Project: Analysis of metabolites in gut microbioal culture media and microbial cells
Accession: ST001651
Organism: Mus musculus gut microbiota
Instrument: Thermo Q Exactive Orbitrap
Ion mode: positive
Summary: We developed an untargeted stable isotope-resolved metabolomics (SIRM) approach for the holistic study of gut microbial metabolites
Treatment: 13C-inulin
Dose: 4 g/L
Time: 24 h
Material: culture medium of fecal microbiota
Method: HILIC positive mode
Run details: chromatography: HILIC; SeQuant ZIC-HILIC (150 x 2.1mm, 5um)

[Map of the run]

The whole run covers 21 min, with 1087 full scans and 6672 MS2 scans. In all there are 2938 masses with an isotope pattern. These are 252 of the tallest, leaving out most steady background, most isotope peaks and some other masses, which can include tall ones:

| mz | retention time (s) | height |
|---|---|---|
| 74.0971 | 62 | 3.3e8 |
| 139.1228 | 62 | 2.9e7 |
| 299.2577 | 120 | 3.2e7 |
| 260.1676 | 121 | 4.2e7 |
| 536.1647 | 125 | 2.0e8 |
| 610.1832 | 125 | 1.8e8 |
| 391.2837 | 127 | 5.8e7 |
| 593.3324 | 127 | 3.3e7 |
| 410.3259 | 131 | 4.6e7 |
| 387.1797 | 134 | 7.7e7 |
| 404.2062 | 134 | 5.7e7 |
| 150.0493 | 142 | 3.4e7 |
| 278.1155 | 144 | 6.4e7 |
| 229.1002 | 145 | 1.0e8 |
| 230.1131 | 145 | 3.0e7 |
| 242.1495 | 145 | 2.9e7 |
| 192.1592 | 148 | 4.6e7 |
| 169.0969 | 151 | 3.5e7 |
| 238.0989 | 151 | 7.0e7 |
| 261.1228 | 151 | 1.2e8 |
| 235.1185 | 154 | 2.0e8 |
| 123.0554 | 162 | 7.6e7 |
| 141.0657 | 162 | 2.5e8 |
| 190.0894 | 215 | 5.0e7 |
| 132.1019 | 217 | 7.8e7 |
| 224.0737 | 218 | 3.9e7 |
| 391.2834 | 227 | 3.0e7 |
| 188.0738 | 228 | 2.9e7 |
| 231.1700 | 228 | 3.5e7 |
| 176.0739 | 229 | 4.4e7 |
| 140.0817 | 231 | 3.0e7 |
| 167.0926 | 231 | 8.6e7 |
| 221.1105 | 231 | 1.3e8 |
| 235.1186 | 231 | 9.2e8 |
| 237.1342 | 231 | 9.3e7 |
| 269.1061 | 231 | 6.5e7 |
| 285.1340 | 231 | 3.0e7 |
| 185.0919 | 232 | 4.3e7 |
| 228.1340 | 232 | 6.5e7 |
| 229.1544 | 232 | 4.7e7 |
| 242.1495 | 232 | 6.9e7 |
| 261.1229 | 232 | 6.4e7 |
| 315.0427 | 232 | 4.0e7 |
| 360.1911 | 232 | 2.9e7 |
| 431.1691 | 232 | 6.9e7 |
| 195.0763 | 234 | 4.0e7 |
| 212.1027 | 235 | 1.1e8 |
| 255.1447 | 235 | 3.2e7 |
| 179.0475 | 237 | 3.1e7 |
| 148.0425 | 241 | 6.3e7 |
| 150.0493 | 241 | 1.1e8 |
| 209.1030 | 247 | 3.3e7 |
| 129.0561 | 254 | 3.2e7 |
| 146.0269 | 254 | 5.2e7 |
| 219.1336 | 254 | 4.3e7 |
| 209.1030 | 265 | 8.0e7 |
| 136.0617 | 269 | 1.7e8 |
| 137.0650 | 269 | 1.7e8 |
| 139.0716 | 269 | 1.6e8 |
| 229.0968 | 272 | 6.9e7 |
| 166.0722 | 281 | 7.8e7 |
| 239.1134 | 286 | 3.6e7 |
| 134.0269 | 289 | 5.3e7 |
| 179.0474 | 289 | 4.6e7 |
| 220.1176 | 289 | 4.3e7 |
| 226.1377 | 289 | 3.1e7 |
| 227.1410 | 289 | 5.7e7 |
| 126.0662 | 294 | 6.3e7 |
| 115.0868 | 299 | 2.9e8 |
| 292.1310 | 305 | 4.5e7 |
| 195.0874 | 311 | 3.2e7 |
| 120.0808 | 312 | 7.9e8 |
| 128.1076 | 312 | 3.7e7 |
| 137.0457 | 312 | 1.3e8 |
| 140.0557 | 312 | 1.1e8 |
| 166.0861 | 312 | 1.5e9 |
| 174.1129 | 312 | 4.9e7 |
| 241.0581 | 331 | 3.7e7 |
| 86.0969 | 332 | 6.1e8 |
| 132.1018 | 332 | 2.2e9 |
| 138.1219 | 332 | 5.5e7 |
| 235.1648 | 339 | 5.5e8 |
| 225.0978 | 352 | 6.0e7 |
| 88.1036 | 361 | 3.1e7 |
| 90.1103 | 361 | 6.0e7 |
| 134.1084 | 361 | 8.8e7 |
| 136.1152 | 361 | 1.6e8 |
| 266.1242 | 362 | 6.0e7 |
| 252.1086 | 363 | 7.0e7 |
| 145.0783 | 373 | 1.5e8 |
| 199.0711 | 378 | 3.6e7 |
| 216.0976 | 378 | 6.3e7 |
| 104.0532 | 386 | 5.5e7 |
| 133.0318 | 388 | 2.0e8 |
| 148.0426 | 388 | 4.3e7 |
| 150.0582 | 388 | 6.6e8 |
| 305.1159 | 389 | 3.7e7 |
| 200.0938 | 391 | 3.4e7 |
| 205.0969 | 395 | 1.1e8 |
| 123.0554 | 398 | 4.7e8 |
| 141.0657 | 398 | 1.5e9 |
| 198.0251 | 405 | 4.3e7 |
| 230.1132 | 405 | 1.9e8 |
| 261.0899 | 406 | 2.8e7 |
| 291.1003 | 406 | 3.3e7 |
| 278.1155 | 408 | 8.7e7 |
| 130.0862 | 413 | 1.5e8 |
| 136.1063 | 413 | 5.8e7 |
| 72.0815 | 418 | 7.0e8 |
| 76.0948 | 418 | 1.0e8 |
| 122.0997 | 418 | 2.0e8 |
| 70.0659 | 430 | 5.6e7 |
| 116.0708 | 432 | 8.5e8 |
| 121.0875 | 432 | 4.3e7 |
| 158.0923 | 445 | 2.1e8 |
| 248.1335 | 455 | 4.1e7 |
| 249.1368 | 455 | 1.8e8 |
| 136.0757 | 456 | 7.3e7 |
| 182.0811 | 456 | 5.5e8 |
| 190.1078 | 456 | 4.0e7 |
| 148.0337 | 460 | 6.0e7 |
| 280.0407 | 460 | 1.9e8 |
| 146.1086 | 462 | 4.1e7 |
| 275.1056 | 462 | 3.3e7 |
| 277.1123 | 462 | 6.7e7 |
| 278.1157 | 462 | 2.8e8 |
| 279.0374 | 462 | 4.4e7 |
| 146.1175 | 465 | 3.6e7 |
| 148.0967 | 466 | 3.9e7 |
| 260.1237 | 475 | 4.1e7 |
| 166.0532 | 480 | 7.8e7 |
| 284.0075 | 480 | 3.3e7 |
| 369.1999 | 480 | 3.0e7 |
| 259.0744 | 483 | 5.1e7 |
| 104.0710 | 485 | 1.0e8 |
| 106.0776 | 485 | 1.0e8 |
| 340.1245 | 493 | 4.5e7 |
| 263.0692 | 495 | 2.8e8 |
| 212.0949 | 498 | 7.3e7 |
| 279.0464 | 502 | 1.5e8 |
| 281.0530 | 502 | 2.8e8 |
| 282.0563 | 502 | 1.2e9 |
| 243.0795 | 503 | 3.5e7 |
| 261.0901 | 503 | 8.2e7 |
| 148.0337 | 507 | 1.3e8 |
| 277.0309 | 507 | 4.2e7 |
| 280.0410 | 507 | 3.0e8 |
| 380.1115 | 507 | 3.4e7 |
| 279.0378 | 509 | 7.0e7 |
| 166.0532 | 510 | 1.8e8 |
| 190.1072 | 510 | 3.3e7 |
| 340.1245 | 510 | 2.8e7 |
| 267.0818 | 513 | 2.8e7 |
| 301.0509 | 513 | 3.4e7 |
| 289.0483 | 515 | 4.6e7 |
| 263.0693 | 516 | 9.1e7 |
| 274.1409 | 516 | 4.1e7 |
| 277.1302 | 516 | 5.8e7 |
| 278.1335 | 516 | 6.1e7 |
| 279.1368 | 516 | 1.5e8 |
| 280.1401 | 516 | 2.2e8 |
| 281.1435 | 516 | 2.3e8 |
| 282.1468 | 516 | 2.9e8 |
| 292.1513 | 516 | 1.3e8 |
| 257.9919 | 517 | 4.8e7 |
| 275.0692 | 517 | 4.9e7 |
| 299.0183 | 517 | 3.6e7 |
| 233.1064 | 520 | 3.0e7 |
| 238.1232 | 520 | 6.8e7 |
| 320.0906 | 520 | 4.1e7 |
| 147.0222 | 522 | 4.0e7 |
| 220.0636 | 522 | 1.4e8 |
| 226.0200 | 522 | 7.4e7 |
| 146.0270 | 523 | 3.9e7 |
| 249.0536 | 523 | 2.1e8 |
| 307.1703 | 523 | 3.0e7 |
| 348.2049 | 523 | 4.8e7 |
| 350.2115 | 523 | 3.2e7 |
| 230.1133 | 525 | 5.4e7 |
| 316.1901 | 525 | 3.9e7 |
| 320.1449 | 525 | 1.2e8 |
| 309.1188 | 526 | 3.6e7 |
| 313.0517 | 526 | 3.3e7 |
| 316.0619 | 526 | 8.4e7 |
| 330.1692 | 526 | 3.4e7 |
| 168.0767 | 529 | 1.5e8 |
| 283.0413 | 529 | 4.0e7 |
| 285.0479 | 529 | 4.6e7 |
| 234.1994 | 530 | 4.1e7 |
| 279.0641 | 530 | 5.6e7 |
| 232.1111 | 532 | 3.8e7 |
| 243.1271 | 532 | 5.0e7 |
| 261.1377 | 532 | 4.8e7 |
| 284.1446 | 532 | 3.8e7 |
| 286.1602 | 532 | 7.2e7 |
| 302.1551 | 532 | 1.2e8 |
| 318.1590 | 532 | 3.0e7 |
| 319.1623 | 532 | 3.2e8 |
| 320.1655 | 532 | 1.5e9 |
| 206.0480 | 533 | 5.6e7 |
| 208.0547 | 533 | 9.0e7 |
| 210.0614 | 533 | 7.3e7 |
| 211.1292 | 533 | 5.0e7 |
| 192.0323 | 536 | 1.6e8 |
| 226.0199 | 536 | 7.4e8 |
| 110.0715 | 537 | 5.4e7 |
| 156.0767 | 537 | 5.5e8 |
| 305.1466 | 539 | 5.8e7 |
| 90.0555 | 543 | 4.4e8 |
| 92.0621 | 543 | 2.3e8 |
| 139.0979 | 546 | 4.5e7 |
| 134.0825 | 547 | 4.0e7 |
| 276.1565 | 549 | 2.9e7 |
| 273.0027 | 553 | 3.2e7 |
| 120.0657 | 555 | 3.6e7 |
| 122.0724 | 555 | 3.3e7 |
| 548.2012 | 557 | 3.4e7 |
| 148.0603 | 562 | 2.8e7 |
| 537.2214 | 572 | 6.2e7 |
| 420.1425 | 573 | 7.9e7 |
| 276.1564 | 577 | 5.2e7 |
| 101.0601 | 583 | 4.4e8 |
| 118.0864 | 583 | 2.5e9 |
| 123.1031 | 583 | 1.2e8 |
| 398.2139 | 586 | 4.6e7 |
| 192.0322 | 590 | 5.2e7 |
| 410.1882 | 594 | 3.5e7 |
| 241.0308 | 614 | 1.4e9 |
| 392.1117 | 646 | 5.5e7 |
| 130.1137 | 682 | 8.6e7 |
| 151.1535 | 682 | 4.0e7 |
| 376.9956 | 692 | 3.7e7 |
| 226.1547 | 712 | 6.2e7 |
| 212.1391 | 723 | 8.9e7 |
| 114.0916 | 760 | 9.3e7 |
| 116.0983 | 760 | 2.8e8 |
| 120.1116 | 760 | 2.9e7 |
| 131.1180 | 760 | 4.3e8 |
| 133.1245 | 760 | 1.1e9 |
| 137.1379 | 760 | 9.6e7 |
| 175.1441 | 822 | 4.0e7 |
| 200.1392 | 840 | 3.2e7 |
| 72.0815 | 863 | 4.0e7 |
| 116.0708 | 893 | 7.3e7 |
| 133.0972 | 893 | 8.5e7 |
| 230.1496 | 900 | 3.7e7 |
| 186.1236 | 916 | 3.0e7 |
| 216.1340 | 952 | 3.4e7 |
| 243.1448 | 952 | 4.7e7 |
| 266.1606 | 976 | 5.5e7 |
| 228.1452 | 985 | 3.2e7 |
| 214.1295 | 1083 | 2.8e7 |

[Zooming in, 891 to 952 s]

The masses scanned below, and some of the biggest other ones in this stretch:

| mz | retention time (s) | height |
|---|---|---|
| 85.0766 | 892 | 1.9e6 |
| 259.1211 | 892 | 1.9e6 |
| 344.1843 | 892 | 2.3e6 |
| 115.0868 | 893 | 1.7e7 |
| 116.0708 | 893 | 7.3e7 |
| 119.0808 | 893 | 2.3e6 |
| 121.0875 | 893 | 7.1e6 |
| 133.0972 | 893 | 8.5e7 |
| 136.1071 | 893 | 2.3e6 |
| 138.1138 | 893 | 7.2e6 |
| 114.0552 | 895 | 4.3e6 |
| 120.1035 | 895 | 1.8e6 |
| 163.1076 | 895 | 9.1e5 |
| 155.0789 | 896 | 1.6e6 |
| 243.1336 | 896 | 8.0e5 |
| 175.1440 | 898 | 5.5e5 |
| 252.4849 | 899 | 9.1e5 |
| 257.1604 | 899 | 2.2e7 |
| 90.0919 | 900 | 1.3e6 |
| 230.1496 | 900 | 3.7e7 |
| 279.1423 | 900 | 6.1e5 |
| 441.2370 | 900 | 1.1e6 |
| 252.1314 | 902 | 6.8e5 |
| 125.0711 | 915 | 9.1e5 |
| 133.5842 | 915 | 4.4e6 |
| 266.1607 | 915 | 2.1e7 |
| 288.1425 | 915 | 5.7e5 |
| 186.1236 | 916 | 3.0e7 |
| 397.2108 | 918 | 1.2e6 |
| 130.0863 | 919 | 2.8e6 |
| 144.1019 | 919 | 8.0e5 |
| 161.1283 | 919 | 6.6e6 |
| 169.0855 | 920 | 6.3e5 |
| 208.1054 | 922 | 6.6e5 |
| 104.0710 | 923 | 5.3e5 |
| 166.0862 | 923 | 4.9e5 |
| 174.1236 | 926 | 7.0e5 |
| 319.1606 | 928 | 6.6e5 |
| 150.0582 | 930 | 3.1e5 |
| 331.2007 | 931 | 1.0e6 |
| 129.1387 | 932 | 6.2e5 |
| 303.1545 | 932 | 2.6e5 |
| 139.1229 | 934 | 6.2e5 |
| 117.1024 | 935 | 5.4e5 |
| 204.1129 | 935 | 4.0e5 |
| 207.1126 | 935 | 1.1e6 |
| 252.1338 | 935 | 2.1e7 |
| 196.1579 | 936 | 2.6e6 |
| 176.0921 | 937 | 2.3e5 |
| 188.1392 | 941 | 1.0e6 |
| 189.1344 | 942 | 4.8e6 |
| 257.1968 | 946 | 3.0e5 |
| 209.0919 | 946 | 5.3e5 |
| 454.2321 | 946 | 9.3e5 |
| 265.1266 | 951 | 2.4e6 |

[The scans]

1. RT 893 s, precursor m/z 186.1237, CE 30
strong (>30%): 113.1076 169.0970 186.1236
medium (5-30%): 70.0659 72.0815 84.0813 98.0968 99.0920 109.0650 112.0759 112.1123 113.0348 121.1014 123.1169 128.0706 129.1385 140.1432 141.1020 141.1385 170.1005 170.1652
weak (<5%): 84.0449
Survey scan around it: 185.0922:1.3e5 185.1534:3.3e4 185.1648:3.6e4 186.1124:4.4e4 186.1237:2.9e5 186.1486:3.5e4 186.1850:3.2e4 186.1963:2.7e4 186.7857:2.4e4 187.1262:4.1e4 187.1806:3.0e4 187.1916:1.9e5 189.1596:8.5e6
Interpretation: The ion is C8H16N3O2+.
Fragment ions:
m/z 70.0659 C4H8N+
m/z 72.0815 C4H10N+
m/z 84.0449 C4H6NO+
m/z 84.0813 C5H10N+
m/z 98.0968 C6H12N+ (C2H4N2O2 lost)
m/z 99.0920 C5H11N2+ (C3H5NO2 lost)
m/z 109.0650 C7H9O+ (CH7N3O lost)
m/z 112.0759 C6H10NO+ (C2H6N2O lost)
m/z 112.1123 C7H14N+ (CH2N2O2 lost)
m/z 113.0348 C4H5N2O2+ (C4H11N lost)
m/z 113.1076 C6H13N2+ (C2H3NO2 lost)
m/z 128.0706 C6H10NO2+ (C2H6N2 lost)
m/z 141.1020 C7H13N2O+ (CH3NO lost)
m/z 169.0970 C8H13N2O2+ (NH3 lost)
m/z 186.1236 precursor

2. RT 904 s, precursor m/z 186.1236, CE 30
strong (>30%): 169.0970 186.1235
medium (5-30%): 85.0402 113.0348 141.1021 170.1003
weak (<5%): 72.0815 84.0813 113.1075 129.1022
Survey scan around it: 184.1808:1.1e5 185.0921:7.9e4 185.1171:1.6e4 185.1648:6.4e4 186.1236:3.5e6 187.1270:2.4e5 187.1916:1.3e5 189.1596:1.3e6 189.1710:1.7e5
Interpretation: The ion is C8H16N3O2+.
Fragment ions:
m/z 85.0402 C3H5N2O+
m/z 113.0348 C4H5N2O2+ (C4H11N lost)
m/z 141.1021 C7H13N2O+ (CH3NO lost)
m/z 169.0970 C8H13N2O2+ (NH3 lost)
m/z 186.1235 precursor

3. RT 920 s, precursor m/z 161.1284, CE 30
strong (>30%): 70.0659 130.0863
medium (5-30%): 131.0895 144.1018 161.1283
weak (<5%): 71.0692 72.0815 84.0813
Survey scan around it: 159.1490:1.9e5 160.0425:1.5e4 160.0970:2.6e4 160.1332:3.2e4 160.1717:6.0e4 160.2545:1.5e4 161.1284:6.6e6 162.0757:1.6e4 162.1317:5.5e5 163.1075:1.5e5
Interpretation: The ion is C7H17N2O2+. Class: Carboxylic acids and derivatives.
Fragment ions:
m/z 70.0659 C4H8N+ (C3H9NO2 lost)
m/z 84.0813 C5H10N+ (C2H7NO2 lost)
m/z 130.0863 C6H12NO2+ (CH5N lost)
m/z 144.1018 C7H14NO2+ (NH3 lost)
m/z 161.1283 precursor

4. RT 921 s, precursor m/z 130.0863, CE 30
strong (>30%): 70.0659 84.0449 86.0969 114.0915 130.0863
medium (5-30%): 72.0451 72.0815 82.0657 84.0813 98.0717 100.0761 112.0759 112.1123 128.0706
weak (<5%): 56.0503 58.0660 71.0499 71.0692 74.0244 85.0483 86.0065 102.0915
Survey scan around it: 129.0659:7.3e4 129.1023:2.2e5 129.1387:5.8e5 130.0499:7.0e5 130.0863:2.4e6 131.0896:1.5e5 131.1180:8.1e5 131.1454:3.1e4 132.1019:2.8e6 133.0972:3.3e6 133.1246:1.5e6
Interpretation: The ion is C6H12NO2+.
Fragment ions:
m/z 70.0659 C4H8N+ (C2H4O2 lost)
m/z 72.0451 C3H6NO+ (C3H6O lost)
m/z 72.0815 C4H10N+ (C2H2O2 lost)
m/z 74.0244 C2H4NO2+ (C4H8 lost)
m/z 82.0657 C5H8N+ (CH4O2 lost)
m/z 84.0449 C4H6NO+ (C2H6O lost)
m/z 84.0813 C5H10N+ (CH2O2 lost)
m/z 86.0969 C5H12N+ (CO2 lost)
m/z 100.0761 C5H10NO+ (CH2O lost)
m/z 112.0759 C6H10NO+ (H2O lost)
m/z 130.0863 precursor

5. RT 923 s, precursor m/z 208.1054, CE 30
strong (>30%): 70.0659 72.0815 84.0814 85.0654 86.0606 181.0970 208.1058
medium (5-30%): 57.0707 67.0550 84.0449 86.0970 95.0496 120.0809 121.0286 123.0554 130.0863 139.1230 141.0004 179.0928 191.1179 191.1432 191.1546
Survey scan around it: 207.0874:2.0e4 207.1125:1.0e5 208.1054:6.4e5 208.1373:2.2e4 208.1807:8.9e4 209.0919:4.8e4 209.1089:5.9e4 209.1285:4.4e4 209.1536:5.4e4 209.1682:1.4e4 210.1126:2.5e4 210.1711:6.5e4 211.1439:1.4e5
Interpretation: The ion is C8H15N3NaO2+. This ion alone may not settle the call.
Fragment ions:
m/z 57.0707 C4H9+
m/z 67.0550 C5H7+
m/z 70.0659 C4H8N+
m/z 72.0815 C4H10N+
m/z 84.0449 C4H6NO+
m/z 84.0814 C5H10N+
m/z 85.0654 C5H9O+
m/z 86.0606 C4H8NO+
m/z 86.0970 C5H12N+
m/z 95.0496 C6H7O+
m/z 120.0809 C8H10N+
m/z 123.0554 C6H7N2O+
m/z 130.0863 C6H12NO2+ (C2H3N2Na lost)
m/z 139.1230 C8H15N2+ (NNaO2 lost)
m/z 208.1058 precursor

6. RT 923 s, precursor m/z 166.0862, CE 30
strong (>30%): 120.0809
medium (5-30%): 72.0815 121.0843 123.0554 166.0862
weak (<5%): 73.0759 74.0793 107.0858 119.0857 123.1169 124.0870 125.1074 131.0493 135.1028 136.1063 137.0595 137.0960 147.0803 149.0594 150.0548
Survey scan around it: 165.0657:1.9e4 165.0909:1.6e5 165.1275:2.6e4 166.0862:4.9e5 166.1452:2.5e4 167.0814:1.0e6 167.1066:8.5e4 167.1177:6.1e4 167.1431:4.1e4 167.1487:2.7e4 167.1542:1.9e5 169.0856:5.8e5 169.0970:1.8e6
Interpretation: Likely Phenylalanine, NC(Cc1ccccc1)C(=O)O (C9H11NO2, [M+H]+).
Fragment ions:
m/z 107.0858 C8H11+ (CHNO2 lost)
m/z 120.0809 C8H10N+ phenylalanine immonium
m/z 166.0862 precursor
Chance of each structure for C9H11NO2 [M+H]+:
0.86 Phenylalanine, NC(Cc1ccccc1)C(=O)O
0.14 something else

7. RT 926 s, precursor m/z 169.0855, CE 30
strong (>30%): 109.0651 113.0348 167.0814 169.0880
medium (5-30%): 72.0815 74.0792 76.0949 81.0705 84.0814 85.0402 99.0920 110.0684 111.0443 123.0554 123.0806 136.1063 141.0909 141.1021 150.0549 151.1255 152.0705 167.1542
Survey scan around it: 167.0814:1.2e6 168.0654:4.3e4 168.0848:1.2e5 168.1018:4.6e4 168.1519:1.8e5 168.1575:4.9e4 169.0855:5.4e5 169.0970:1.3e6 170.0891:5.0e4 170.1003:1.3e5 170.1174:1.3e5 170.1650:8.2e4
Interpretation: Mass differences fit C2H4O2 to 109.0651. Small ions: 113.0348 C4H5N2O2+, 111.0443 C6H7O2+, 109.0651 C7H9O+, 99.0920 C5H11N2+, 81.0705 C6H9+. The spectrum may be mixed.

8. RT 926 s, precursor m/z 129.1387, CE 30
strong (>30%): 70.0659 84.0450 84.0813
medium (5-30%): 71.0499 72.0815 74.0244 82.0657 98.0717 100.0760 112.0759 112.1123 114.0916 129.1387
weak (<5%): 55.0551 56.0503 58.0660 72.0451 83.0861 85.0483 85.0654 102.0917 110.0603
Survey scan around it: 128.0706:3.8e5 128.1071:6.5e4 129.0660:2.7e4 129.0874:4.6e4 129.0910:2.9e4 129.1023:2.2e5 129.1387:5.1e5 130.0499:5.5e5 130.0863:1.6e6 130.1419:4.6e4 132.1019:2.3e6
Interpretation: Ion C7H17N2+, likely [M+H]+ of C7H16N2; structure open.

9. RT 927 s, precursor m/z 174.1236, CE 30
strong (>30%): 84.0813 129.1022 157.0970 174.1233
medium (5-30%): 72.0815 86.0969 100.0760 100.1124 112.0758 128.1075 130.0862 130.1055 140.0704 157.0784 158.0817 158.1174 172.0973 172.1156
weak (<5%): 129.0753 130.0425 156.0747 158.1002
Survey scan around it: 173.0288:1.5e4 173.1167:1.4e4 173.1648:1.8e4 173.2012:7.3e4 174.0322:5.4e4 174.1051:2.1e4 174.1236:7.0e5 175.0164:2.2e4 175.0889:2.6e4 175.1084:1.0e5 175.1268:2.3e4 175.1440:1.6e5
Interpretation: The ion is C7H16N3O2+.
Fragment ions:
m/z 72.0815 C4H10N+
m/z 84.0813 C5H10N+ (C2H6N2O2 lost)
m/z 86.0969 C5H12N+ (C2H4N2O2 lost)
m/z 100.0760 C5H10NO+ (C2H6N2O lost)
m/z 100.1124 C6H14N+ (CH2N2O2 lost)
m/z 112.0758 C6H10NO+ (CH6N2O lost)
m/z 129.1022 C6H13N2O+ (CH3NO lost)
m/z 130.0862 C6H12NO2+ (CH4N2 lost)
m/z 157.0970 C7H13N2O2+ (NH3 lost)
m/z 174.1233 precursor

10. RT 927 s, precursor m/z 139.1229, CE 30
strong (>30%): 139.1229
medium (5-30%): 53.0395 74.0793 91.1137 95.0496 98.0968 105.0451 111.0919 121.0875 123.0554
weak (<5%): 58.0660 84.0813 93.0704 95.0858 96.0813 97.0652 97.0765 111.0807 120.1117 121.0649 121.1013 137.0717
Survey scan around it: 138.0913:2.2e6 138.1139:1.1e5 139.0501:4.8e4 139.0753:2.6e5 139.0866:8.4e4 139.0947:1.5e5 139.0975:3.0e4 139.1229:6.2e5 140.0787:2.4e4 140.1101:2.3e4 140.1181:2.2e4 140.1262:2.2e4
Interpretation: Ion C8H15N2+, likely [M+H]+ of C8H14N2; structure open. The spectrum may be mixed.

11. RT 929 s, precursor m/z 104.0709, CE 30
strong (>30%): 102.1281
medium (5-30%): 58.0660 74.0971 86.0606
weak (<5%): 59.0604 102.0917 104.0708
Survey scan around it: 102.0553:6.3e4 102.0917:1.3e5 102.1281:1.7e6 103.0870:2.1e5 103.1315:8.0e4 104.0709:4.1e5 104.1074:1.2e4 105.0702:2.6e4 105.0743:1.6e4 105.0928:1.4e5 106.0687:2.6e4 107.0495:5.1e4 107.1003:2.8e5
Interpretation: Ion formula probably C4H10NO2+. Much of the strong signal is not assigned to this ion.

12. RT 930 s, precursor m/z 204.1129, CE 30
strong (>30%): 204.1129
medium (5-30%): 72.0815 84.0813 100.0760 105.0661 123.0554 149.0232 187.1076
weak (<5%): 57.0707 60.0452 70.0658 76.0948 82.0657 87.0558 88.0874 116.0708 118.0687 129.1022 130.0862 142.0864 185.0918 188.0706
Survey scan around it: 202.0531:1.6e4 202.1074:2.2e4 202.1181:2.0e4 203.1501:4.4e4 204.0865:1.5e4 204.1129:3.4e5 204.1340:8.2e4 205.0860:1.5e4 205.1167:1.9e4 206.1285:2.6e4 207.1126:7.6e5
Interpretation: Small ions: 100.0760 C5H10NO+, 88.0874 C3H10N3+, 87.0558 C3H7N2O+, 84.0813 C5H10N+, 82.0657 C5H8N+, 72.0815 C4H10N+, 70.0658 C4H8N+, 60.0452 C2H6NO+, 57.0707 C4H9+. Possible markers: 84.0813 (lysine or pipecolate immonium), 70.0658 (proline immonium).

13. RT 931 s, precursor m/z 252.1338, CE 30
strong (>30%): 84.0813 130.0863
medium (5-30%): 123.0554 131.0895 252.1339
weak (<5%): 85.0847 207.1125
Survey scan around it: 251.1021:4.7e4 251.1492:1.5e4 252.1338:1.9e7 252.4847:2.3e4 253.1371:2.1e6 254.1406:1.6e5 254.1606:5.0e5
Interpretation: C12H18N3O3+ fits the precursor's mass; [M+H]+ of C12H17N3O3. Structure not assigned.
Fragment ions:
m/z 84.0813 C5H10N+
m/z 123.0554 C6H7N2O+
m/z 130.0863 C6H12NO2+
m/z 252.1339 precursor

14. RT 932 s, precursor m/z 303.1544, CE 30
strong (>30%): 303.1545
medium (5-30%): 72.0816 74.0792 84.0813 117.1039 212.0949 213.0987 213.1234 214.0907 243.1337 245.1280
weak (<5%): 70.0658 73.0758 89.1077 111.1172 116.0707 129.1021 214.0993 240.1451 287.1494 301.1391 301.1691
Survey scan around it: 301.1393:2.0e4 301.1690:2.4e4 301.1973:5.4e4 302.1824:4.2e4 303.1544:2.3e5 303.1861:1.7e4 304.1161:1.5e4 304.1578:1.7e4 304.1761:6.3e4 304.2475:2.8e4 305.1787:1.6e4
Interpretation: Mass differences fit C2H4O2 to 243.1337. Small ions: 116.0707 C5H10NO2+, 111.1172 C8H15+, 89.1077 C4H13N2+, 84.0813 C5H10N+, 73.0758 C3H9N2+, 72.0816 C4H10N+, 70.0658 C4H8N+. Possible markers: 84.0813 (lysine or pipecolate immonium).

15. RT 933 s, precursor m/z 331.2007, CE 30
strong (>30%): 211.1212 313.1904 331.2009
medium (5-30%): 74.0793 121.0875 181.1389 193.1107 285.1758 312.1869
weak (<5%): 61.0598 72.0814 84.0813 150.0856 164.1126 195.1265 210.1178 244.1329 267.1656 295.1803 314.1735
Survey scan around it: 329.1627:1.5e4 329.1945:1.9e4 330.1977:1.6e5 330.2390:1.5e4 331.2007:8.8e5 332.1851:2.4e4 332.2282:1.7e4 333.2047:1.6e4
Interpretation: Mass differences fit H2O to 313.1904. Tentative formulas, best first: C19H27N2O3+ 0.93. Top candidate: [M+H]+ of C19H26N2O3. If C19H27N2O3+: assigned ions: 313.1904 C19H25N2O2+, 244.1329 C15H18NO2+, 84.0813 C5H10N+, 72.0814 C4H10N+.

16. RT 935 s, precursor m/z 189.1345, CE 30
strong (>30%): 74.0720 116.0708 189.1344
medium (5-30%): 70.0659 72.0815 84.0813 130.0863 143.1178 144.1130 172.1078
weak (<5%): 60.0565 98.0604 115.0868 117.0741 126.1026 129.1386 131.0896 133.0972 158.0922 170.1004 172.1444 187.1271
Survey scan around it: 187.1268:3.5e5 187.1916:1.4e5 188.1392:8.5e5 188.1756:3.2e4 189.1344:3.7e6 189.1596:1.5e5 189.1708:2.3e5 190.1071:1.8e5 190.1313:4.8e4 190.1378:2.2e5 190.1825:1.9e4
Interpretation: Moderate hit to Targinine, CNC(=N)NCCCC(N)C(=O)O; C7H16N4O2 as [M+H]+. The formula is firmer than the structure.
Fragment ions:
m/z 70.0659 C4H8N+
m/z 72.0815 C4H10N+
m/z 115.0868 C5H11N2O+ (C2H6N2O lost)
m/z 116.0708 C5H10NO2+ (C2H7N3 lost)
m/z 126.1026 C6H12N3+ (CH5NO2 lost)
m/z 133.0972 C5H13N2O2+ (C2H4N2 lost)
m/z 144.1130 C6H14N3O+ (CH3NO lost)
m/z 158.0922 C6H12N3O2+ (CH5N lost)
m/z 172.1078 C7H14N3O2+ (NH3 lost)
m/z 189.1344 precursor

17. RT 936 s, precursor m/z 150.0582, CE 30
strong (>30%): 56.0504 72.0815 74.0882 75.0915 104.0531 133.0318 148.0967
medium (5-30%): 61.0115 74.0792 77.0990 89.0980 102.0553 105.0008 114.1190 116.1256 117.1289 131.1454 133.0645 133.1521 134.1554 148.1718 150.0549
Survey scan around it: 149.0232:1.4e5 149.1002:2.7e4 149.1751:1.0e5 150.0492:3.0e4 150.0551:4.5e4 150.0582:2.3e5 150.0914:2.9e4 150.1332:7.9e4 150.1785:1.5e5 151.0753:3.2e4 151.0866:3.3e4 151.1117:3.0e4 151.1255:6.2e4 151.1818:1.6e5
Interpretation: The ion is C5H12NO2S+. The spectrum may be mixed.

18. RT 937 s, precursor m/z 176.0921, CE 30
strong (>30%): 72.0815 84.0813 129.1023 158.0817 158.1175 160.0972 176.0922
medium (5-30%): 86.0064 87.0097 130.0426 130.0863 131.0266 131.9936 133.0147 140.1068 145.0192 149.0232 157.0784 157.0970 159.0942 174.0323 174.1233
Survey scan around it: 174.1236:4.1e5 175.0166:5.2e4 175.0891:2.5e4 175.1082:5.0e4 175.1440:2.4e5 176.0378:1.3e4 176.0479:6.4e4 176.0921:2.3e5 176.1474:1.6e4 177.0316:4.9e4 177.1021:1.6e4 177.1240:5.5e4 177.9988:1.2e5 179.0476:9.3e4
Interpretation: Ion C7H14NO4+, likely [M+H]+ of C7H13NO4; structure open.

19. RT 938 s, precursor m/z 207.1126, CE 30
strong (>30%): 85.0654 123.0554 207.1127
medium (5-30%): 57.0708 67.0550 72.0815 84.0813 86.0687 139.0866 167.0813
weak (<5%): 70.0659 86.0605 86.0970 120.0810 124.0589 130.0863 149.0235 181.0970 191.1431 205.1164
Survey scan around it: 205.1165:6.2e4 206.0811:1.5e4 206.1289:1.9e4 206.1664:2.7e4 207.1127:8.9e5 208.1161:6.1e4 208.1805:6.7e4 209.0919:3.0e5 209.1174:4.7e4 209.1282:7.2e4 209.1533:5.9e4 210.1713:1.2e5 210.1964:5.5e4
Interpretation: The ion is C11H15N2O2+.
Fragment ions:
m/z 57.0708 C4H9+
m/z 67.0550 C5H7+
m/z 70.0659 C4H8N+
m/z 72.0815 C4H10N+
m/z 84.0813 C5H10N+
m/z 85.0654 C5H9O+
m/z 123.0554 C6H7N2O+ (C5H8O lost)
m/z 139.0866 C7H11N2O+ (C4H4O lost)
m/z 167.0813 C8H11N2O2+ (C3H4 lost)
m/z 207.1127 precursor
Chance of each structure for C11H14N2O2 [M+H]+:
0.12 N-(oxolan-2-ylmethyl)pyridine-2-carboxamide, O=C(NCC1CCCO1)c1ccccn1
0.88 something else

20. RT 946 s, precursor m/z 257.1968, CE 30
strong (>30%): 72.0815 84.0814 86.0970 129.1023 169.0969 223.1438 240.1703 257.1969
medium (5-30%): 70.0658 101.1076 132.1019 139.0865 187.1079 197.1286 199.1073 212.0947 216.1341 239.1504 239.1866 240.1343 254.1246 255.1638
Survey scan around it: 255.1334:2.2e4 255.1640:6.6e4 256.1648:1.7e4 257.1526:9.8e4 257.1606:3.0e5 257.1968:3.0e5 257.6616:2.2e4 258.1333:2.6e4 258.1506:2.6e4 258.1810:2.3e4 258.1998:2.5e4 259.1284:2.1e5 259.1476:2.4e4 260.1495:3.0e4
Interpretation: Ion formula probably C12H25N4O2+. The spectrum may be mixed.
Fragment ions:
m/z 70.0658 C4H8N+
m/z 72.0815 C4H10N+
m/z 84.0814 C5H10N+
m/z 86.0970 C5H12N+
m/z 101.1076 C5H13N2+
m/z 129.1023 C6H13N2O+
m/z 132.1019 C6H14NO2+
m/z 139.0865 C7H11N2O+
m/z 169.0969 C8H13N2O2+ (C4H12N2 lost)
m/z 197.1286 C10H17N2O2+ (C2H8N2 lost)
m/z 239.1866 C12H23N4O+ (H2O lost)
m/z 240.1703 C12H22N3O2+ (NH3 lost)
m/z 257.1969 precursor

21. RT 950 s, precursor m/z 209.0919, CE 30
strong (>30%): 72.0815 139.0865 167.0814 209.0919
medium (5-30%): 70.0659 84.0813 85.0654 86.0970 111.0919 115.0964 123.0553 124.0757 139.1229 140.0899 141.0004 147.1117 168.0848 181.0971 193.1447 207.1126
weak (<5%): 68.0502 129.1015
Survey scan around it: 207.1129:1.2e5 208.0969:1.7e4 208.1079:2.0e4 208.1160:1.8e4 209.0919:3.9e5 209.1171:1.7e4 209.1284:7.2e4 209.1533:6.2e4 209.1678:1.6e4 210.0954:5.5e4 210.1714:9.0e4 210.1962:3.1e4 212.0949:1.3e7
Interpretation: Ion formula probably C10H13N2O3+.
Fragment ions:
m/z 68.0502 C4H6N+
m/z 70.0659 C4H8N+
m/z 72.0815 C4H10N+
m/z 84.0813 C5H10N+
m/z 85.0654 C5H9O+
m/z 111.0919 C6H11N2+ (C4H2O3 lost)
m/z 123.0553 C6H7N2O+ (C4H6O2 lost)
m/z 124.0757 C7H10NO+ (C3H3NO2 lost)
m/z 139.0865 C7H11N2O+ (C3H2O2 lost)
m/z 167.0814 C8H11N2O2+ (C2H2O lost)
m/z 181.0971 C9H13N2O2+ (CO lost)
m/z 209.0919 precursor

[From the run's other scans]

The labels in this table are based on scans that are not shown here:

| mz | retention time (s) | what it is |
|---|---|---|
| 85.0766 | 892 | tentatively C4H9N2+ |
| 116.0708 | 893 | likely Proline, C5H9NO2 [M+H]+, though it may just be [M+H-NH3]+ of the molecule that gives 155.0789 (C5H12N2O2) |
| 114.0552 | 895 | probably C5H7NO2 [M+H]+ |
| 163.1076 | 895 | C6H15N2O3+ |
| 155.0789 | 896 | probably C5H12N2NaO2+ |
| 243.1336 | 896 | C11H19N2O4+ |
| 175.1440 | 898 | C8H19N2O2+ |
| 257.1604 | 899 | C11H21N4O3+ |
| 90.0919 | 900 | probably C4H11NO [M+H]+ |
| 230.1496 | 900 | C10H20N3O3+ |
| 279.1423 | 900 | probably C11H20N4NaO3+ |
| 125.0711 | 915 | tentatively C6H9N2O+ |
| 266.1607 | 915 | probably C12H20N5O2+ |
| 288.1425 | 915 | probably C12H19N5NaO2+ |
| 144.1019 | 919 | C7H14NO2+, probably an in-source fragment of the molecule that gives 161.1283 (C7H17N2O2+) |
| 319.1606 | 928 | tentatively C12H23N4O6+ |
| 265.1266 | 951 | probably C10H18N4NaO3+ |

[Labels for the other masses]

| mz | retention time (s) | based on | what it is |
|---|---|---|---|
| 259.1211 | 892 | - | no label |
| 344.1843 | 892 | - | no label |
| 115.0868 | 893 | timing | probably [M+H-H2O]+ of the molecule that gives 155.0789 (C5H12N2O2) |
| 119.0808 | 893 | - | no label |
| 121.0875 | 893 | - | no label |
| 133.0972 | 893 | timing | probably [M+NH4]+ of the molecule that gives 116.0708 (likely Proline) |
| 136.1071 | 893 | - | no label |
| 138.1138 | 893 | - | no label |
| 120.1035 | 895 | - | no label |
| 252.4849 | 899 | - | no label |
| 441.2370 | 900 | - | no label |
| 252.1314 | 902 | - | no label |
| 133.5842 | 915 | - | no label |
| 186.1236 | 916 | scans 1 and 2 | C8H16N3O2+ |
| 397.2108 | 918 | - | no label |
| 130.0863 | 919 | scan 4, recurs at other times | C6H12NO2+ (perhaps background, or a peak's tail) |
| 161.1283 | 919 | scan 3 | C7H17N2O2+ |
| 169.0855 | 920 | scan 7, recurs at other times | no label (perhaps background, or a peak's tail) |
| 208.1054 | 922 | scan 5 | probably C8H15N3NaO2+ |
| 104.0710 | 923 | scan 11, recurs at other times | tentatively C4H10NO2+ (the spectrum may be mixed) (perhaps background, or a peak's tail) |
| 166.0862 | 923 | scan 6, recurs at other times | likely Phenylalanine, C9H11NO2 [M+H]+ (perhaps background, or a peak's tail) |
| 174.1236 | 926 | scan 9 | C7H16N3O2+ |
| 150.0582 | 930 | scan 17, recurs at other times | probably C5H12NO2S+ (the spectrum may be mixed) (perhaps background, or a peak's tail) |
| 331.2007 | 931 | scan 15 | no label |
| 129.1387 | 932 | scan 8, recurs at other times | probably C7H16N2 [M+H]+ (perhaps background, or a peak's tail) |
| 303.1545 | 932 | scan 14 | no label |
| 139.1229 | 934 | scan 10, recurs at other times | probably C8H14N2 [M+H]+ (the spectrum may be mixed) (perhaps background, or a peak's tail) |
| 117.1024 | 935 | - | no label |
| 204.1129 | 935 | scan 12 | no label |
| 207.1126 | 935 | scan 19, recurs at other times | C11H15N2O2+ (perhaps background, or a peak's tail) |
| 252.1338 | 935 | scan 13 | probably C12H17N3O3 [M+H]+ |
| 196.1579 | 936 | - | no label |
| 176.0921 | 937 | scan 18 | probably C7H13NO4 [M+H]+ |
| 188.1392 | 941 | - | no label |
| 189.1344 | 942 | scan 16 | tentatively Targinine or an isomer, C7H16N4O2 [M+H]+ |
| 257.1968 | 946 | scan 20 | tentatively C12H25N4O2+ (the spectrum may be mixed) |
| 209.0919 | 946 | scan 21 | tentatively C10H13N2O3+ |
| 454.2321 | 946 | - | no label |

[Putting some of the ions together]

- At 893 s, 2 masses probably come from one molecule, likely Proline (C5H9NO2): 116.0708 [M+H]+ and 133.0972 [M+NH4]+.
- At 896 s, 2 masses probably come from one molecule, C5H12N2O2: 155.0789 [M+Na]+ and 115.0868 [M+H-H2O]+.